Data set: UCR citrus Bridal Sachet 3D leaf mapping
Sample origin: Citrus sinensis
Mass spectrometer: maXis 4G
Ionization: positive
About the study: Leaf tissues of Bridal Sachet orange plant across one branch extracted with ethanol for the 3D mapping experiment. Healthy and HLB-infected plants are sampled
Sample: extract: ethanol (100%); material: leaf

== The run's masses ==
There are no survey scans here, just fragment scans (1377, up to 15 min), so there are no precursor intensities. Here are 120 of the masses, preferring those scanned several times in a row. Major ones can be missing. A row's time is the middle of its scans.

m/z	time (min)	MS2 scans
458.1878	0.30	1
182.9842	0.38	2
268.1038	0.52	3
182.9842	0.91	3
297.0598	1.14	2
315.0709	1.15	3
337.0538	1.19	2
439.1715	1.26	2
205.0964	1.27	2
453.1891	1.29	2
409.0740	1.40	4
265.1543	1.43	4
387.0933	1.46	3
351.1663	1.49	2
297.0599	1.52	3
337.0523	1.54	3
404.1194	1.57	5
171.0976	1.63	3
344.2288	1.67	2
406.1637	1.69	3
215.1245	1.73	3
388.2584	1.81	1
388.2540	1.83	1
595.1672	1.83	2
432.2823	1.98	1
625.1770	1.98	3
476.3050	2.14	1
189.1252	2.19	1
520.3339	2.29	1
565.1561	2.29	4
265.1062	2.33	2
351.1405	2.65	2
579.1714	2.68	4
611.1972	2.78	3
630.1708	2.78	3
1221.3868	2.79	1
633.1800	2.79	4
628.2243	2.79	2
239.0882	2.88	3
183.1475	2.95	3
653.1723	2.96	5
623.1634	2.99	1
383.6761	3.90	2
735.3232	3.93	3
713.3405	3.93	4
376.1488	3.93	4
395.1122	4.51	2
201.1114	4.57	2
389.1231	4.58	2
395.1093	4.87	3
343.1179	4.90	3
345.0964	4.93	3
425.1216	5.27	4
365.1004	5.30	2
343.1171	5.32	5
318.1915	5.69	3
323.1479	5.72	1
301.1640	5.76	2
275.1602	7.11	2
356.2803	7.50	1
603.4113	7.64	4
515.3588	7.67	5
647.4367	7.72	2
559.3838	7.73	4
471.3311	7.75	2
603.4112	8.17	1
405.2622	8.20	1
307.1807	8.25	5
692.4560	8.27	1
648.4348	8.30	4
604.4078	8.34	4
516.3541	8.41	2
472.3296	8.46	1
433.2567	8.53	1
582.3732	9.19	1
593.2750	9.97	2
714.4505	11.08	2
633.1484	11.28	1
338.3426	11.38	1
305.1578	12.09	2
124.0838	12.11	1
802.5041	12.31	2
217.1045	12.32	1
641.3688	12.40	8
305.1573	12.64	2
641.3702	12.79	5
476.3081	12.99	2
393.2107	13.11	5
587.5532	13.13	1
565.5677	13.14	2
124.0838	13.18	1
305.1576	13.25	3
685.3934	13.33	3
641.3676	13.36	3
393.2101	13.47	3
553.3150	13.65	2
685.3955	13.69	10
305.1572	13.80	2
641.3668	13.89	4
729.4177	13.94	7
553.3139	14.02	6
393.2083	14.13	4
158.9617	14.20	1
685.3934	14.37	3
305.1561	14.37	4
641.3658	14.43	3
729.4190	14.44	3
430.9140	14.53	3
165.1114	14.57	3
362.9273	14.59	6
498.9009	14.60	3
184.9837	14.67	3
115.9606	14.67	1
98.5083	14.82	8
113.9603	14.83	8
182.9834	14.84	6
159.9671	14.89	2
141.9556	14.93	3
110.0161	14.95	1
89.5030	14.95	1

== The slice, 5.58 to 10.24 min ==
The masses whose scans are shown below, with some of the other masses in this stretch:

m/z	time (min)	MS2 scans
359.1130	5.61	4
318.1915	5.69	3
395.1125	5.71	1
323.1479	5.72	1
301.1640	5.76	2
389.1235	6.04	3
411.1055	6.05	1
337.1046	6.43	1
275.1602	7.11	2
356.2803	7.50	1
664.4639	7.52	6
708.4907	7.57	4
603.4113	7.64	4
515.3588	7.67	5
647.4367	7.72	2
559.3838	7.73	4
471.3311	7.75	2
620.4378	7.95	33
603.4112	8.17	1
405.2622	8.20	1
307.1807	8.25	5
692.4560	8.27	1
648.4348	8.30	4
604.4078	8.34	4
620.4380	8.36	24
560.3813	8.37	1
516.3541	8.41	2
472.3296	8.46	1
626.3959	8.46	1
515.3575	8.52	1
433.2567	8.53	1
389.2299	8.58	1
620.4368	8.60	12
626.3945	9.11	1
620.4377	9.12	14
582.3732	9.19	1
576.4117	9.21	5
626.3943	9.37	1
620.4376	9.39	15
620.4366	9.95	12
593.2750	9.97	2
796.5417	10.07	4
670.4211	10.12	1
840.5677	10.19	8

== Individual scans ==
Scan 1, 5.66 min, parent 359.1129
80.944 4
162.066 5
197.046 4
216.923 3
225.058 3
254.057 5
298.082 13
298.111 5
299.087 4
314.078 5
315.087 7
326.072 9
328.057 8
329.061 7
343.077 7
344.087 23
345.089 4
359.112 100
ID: Assigned product ions: 343.077 C18H15O7+, 315.087 C17H15O6+. Ion C19H19O7+, likely [M+H]+ of C19H18O7; structure open. (p = 0.90). Class: Flavonoids.
Possible structures for C19H18O7 [M+H]+ (probability):
  5-Hydroxy-3',4',7,8-tetramethoxyflavone, COc1ccc(-c2cc(=O)c3c(O)cc(OC)c(OC)c3o2)cc1OC 0.06
  COc1cc(OC)c2c(=O)c(O)c(-c3ccc(OC)c(OC)c3)oc2c1 0.05
  not listed 0.89

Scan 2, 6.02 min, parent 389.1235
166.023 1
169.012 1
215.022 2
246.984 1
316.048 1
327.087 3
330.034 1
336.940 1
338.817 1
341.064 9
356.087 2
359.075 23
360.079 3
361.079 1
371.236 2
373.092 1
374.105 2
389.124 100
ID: C20H20O8, [M+H]+: 5-Demethylnobiletin or an isomer (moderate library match). COc1ccc(-c2cc(=O)c3c(O)c(OC)c(OC)c(OC)c3o2)cc1OC

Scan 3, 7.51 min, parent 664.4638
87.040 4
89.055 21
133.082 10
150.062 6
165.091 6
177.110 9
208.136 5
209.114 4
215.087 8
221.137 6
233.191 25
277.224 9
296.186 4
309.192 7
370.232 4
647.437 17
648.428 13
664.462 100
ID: Composition C34H66NO11+; not identified further. This ion alone may not settle the call. (p = 0.92)

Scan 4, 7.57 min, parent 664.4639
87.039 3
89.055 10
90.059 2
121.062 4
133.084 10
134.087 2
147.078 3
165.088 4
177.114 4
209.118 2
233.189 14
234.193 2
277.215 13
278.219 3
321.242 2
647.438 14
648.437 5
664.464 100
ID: Composition C34H66NO11+; not identified further. This ion alone may not settle the call. (p = 0.95)

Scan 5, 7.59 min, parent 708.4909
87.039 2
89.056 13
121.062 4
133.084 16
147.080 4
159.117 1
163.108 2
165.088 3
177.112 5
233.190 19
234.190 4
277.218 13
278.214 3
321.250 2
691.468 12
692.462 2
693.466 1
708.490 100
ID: Peaks explained: 277.218 C18H29O2+, 177.112 C8H17O4+, 159.117 C12H15+, 147.080 C10H11O+. Ion C36H70NO12+, likely [M+NH4]+ of C36H66O12; structure open. (p = 0.94).
Possible structures for C36H66O12 [M+NH4]+ (probability):
  Octoxynol-11, CC(C)(C)CC(C)(C)c1ccc(OCCOCCOCCOCCOCCOCCOCCOCCOCCOCCOCCO)cc1 0.51
  CCCCCCCCc1ccc(OCCOCCOCCOCCOCCOCCOCCOCCOCCOCCOCCO)cc1 0.11
  not listed 0.38

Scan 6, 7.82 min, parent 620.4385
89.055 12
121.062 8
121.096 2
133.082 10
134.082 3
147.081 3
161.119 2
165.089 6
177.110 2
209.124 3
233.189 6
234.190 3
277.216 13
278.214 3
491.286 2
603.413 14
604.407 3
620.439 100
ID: Assigned ions: 603.413 C32H59O10+, 277.216 C18H29O2+, 165.089 C10H13O2+. Composition C32H62NO10+; not identified further. (p = 0.91)

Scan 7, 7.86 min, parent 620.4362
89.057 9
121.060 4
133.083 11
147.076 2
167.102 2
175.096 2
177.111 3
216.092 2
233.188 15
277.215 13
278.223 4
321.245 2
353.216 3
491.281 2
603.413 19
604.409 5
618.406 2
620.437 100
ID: Peaks explained: 604.409 C31H58NO10+, 603.413 C32H59O10+, 277.215 C18H29O2+, 177.111 C8H17O4+. Composition C32H62NO10+; not identified further. (p = 0.99) Class: Benzene and substituted derivatives.

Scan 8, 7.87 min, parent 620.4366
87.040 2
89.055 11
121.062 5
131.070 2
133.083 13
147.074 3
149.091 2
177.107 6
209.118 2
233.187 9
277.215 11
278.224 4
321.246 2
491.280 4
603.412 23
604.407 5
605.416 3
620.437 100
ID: Composition C32H62NO10+; not identified further. (p = 0.99) Class: Benzene and substituted derivatives.

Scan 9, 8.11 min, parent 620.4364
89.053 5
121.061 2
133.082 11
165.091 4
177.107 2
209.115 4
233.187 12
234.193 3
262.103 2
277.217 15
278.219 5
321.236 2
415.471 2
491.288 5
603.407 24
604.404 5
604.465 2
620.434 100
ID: Peaks explained: 604.404 C31H58NO10+, 603.407 C32H59O10+, 491.288 C24H43O10+, 277.217 C18H29O2+. Composition C32H62NO10+; not identified further. (p = 0.99)

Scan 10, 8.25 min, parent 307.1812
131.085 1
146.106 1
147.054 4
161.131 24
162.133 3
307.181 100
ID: Composition C20H23N2O+; not identified further. (p = 1.00) Class: Diazanaphthalenes.

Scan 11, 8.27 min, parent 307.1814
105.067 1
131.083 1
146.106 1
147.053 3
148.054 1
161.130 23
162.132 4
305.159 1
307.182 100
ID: Putatively Fenazaquin (C20H22N2O, [M+H]+): CC(C)(C)c1ccc(CCOc2ncnc3ccccc23)cc1. Class: Diazanaphthalenes.

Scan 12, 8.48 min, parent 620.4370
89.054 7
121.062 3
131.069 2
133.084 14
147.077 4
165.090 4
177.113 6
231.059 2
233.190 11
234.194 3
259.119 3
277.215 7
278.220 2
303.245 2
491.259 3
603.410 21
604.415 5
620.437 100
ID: Peaks explained: 603.410 C32H59O10+, 277.215 C18H29O2+, 259.119 C12H19O6+, 165.090 C10H13O2+. Composition C32H62NO10+; not identified further. (p = 0.99) Class: Benzene and substituted derivatives.

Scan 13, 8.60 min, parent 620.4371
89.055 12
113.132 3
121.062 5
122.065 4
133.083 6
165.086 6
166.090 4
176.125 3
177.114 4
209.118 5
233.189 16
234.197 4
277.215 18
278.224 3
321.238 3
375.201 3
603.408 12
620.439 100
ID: Composition C32H62NO10+; not identified further. (p = 0.90) Class: Phenol ethers.

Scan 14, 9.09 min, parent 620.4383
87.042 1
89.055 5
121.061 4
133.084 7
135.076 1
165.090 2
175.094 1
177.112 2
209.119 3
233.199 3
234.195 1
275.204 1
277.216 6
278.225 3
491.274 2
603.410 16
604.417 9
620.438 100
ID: Composition C32H62NO10+; not identified further. (p = 0.99) Class: Benzene and substituted derivatives.

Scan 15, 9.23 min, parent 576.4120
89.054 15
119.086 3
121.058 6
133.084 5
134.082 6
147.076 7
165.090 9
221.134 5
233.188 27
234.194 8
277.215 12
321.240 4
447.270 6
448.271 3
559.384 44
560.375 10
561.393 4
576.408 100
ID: Composition C30H58NO9+; not identified further. (p = 0.99)

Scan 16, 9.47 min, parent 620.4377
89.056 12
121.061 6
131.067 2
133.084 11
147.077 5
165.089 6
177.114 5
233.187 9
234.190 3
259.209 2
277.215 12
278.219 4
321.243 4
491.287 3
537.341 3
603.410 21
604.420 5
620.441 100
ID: Peaks explained: 603.410 C32H59O10+, 321.243 C20H33O3+, 277.215 C18H29O2+, 165.089 C10H13O2+. Composition C32H62NO10+; not identified further. (p = 0.91) Class: Phenol ethers.

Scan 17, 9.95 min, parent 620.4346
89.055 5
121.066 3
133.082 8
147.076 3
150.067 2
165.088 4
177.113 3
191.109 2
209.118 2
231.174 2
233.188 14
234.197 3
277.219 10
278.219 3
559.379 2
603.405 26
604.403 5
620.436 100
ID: Fragments: 604.403 C31H58NO10+, 603.405 C32H59O10+, 177.113 C8H17O4+. Composition C32H62NO10+; not identified further. (p = 0.99) Class: Benzene and substituted derivatives.

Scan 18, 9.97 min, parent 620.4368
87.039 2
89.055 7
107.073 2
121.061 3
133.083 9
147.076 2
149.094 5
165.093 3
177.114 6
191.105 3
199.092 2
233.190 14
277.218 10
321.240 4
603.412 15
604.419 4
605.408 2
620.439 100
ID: Composition C32H62NO10+; not identified further. (p = 0.99) Class: Benzene and substituted derivatives.

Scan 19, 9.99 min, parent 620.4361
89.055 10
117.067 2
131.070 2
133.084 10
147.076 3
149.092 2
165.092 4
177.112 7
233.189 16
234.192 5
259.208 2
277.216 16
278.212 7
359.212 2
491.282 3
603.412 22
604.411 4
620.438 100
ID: Composition C32H62NO10+; not identified further. (p = 0.99) Class: Benzene and substituted derivatives.

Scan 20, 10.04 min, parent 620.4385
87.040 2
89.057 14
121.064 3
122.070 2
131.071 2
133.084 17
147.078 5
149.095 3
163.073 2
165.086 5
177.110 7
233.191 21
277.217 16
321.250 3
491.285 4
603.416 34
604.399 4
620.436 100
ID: Fragment formulas: 604.399 C31H58NO10+, 491.285 C24H43O10+, 277.217 C18H29O2+, 177.110 C8H17O4+, 147.078 C10H11O+, 121.064 C8H9O+. Composition C32H62NO10+; not identified further.

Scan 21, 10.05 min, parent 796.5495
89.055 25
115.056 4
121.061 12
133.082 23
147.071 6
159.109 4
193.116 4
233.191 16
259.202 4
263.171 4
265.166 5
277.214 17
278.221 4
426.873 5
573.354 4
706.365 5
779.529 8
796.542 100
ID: Best ion formula, uncertain: C40H78NO14+. This scan alone may not settle the call.

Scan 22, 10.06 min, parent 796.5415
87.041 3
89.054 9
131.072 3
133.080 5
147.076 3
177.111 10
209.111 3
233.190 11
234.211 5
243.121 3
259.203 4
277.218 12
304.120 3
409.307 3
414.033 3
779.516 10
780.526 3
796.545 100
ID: Best ion formula, uncertain: C40H78NO14+. This scan alone may not settle the call. (p = 0.73).
Possible structures for C40H74O14 [M+NH4]+ (probability):
  CCCCCCCCc1ccc(OCCOCCOCCOCCOCCOCCOCCOCCOCCOCCOCCOCCOCCO)cc1 0.07
  Triton X-100.13, CC(C)(C)CC(C)(C)c1ccc(OCCOCCOCCOCCOCCOCCOCCOCCOCCOCCOCCOCCOCCO)cc1 0.05
  not listed 0.88

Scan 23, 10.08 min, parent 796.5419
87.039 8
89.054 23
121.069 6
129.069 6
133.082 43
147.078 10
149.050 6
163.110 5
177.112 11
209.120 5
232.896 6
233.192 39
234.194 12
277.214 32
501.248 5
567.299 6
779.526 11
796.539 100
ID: Best ion formula, uncertain: C40H78NO14+. This scan alone may not settle the call.

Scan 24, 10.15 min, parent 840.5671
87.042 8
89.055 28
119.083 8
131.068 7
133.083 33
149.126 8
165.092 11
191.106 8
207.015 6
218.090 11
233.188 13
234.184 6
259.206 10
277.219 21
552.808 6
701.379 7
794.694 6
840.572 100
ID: Best ion formula, uncertain: C42H82NO15+. This spectrum alone may not be enough to confirm it.

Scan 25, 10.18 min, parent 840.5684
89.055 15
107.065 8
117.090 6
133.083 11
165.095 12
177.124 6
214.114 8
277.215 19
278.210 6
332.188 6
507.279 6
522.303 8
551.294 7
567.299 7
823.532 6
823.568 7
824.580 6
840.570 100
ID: Best ion formula, uncertain: C42H82NO15+. This spectrum alone may not be enough to confirm it.

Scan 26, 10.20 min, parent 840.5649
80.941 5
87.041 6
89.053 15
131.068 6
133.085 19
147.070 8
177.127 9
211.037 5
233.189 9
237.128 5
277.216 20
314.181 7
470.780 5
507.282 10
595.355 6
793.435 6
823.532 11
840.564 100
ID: Best ion formula, uncertain: C42H82NO15+. This spectrum alone may not be enough to confirm it. (p = 0.60)

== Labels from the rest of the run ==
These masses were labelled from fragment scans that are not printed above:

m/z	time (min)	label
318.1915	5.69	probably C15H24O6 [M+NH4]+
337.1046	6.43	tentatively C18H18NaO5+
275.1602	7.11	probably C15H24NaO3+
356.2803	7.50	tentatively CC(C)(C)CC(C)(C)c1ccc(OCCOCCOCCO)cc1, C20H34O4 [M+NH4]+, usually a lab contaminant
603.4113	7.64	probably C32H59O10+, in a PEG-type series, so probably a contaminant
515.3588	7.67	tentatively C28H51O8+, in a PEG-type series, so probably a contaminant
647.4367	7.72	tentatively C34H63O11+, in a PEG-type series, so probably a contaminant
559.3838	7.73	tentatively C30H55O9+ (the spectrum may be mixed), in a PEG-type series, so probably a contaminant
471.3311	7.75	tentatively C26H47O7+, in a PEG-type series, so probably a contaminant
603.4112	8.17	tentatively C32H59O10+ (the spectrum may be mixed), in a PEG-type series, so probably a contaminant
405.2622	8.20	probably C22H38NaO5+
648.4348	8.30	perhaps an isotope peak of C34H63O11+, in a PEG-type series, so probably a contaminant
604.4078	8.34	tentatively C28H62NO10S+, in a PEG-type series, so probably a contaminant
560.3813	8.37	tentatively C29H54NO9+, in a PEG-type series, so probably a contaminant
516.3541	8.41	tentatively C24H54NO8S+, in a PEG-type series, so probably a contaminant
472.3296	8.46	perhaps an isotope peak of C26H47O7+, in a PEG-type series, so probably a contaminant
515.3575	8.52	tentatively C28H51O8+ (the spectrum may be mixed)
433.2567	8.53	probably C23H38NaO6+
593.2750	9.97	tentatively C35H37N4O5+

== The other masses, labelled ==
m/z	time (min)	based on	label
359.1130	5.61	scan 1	probably C19H18O7 [M+H]+
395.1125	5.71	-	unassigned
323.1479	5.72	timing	probably [M+Na]+ of the molecule that gives 318.1915 (C15H24O6)
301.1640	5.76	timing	probably [M+H]+ of the molecule that gives 318.1915 (C15H24O6)
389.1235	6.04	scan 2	tentatively 5-Demethylnobiletin or an isomer, C20H20O8 [M+H]+
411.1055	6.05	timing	probably [M+Na]+ of the molecule that gives 389.1235 (tentatively 5-Demethylnobiletin or an isomer)
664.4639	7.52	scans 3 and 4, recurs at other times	probably C34H66NO11+ (perhaps background, or a peak's tail)
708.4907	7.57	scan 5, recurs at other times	probably C36H66O12 [M+NH4]+ (perhaps background, or a peak's tail)
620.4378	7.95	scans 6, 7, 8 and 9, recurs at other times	C32H62NO10+ (perhaps background, or a peak's tail)
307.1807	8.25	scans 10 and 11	putatively Fenazaquin, C20H22N2O [M+H]+
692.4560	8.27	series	probably an ethoxylated polymer, one of a series with steps of C2H4O
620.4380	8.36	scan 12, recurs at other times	C32H62NO10+ (perhaps background, or a peak's tail)
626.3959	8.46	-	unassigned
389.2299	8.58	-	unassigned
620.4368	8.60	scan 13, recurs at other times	C32H62NO10+ (perhaps background, or a peak's tail)
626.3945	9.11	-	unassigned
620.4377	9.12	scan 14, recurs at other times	C32H62NO10+ (perhaps background, or a peak's tail)
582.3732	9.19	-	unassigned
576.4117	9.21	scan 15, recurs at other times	C30H58NO9+ (perhaps background, or a peak's tail)
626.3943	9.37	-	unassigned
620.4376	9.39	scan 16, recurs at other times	C32H62NO10+ (perhaps background, or a peak's tail)
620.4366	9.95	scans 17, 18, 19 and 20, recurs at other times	C32H62NO10+ (perhaps background, or a peak's tail)
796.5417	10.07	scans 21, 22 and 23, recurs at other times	tentatively C40H78NO14+ (perhaps background, or a peak's tail)
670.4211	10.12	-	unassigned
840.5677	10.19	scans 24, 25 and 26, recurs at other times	tentatively C42H82NO15+ (perhaps background, or a peak's tail)

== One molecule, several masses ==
- At 5.69 min, 3 masses probably come from one molecule, C15H24O6: 318.1915 [M+NH4]+, 301.1640 [M+H]+ and 323.1479 [M+Na]+.
- At 6.04 min, 2 masses probably come from one molecule, tentatively 5-Demethylnobiletin or an isomer (C20H20O8): 389.1235 [M+H]+ and 411.1055 [M+Na]+.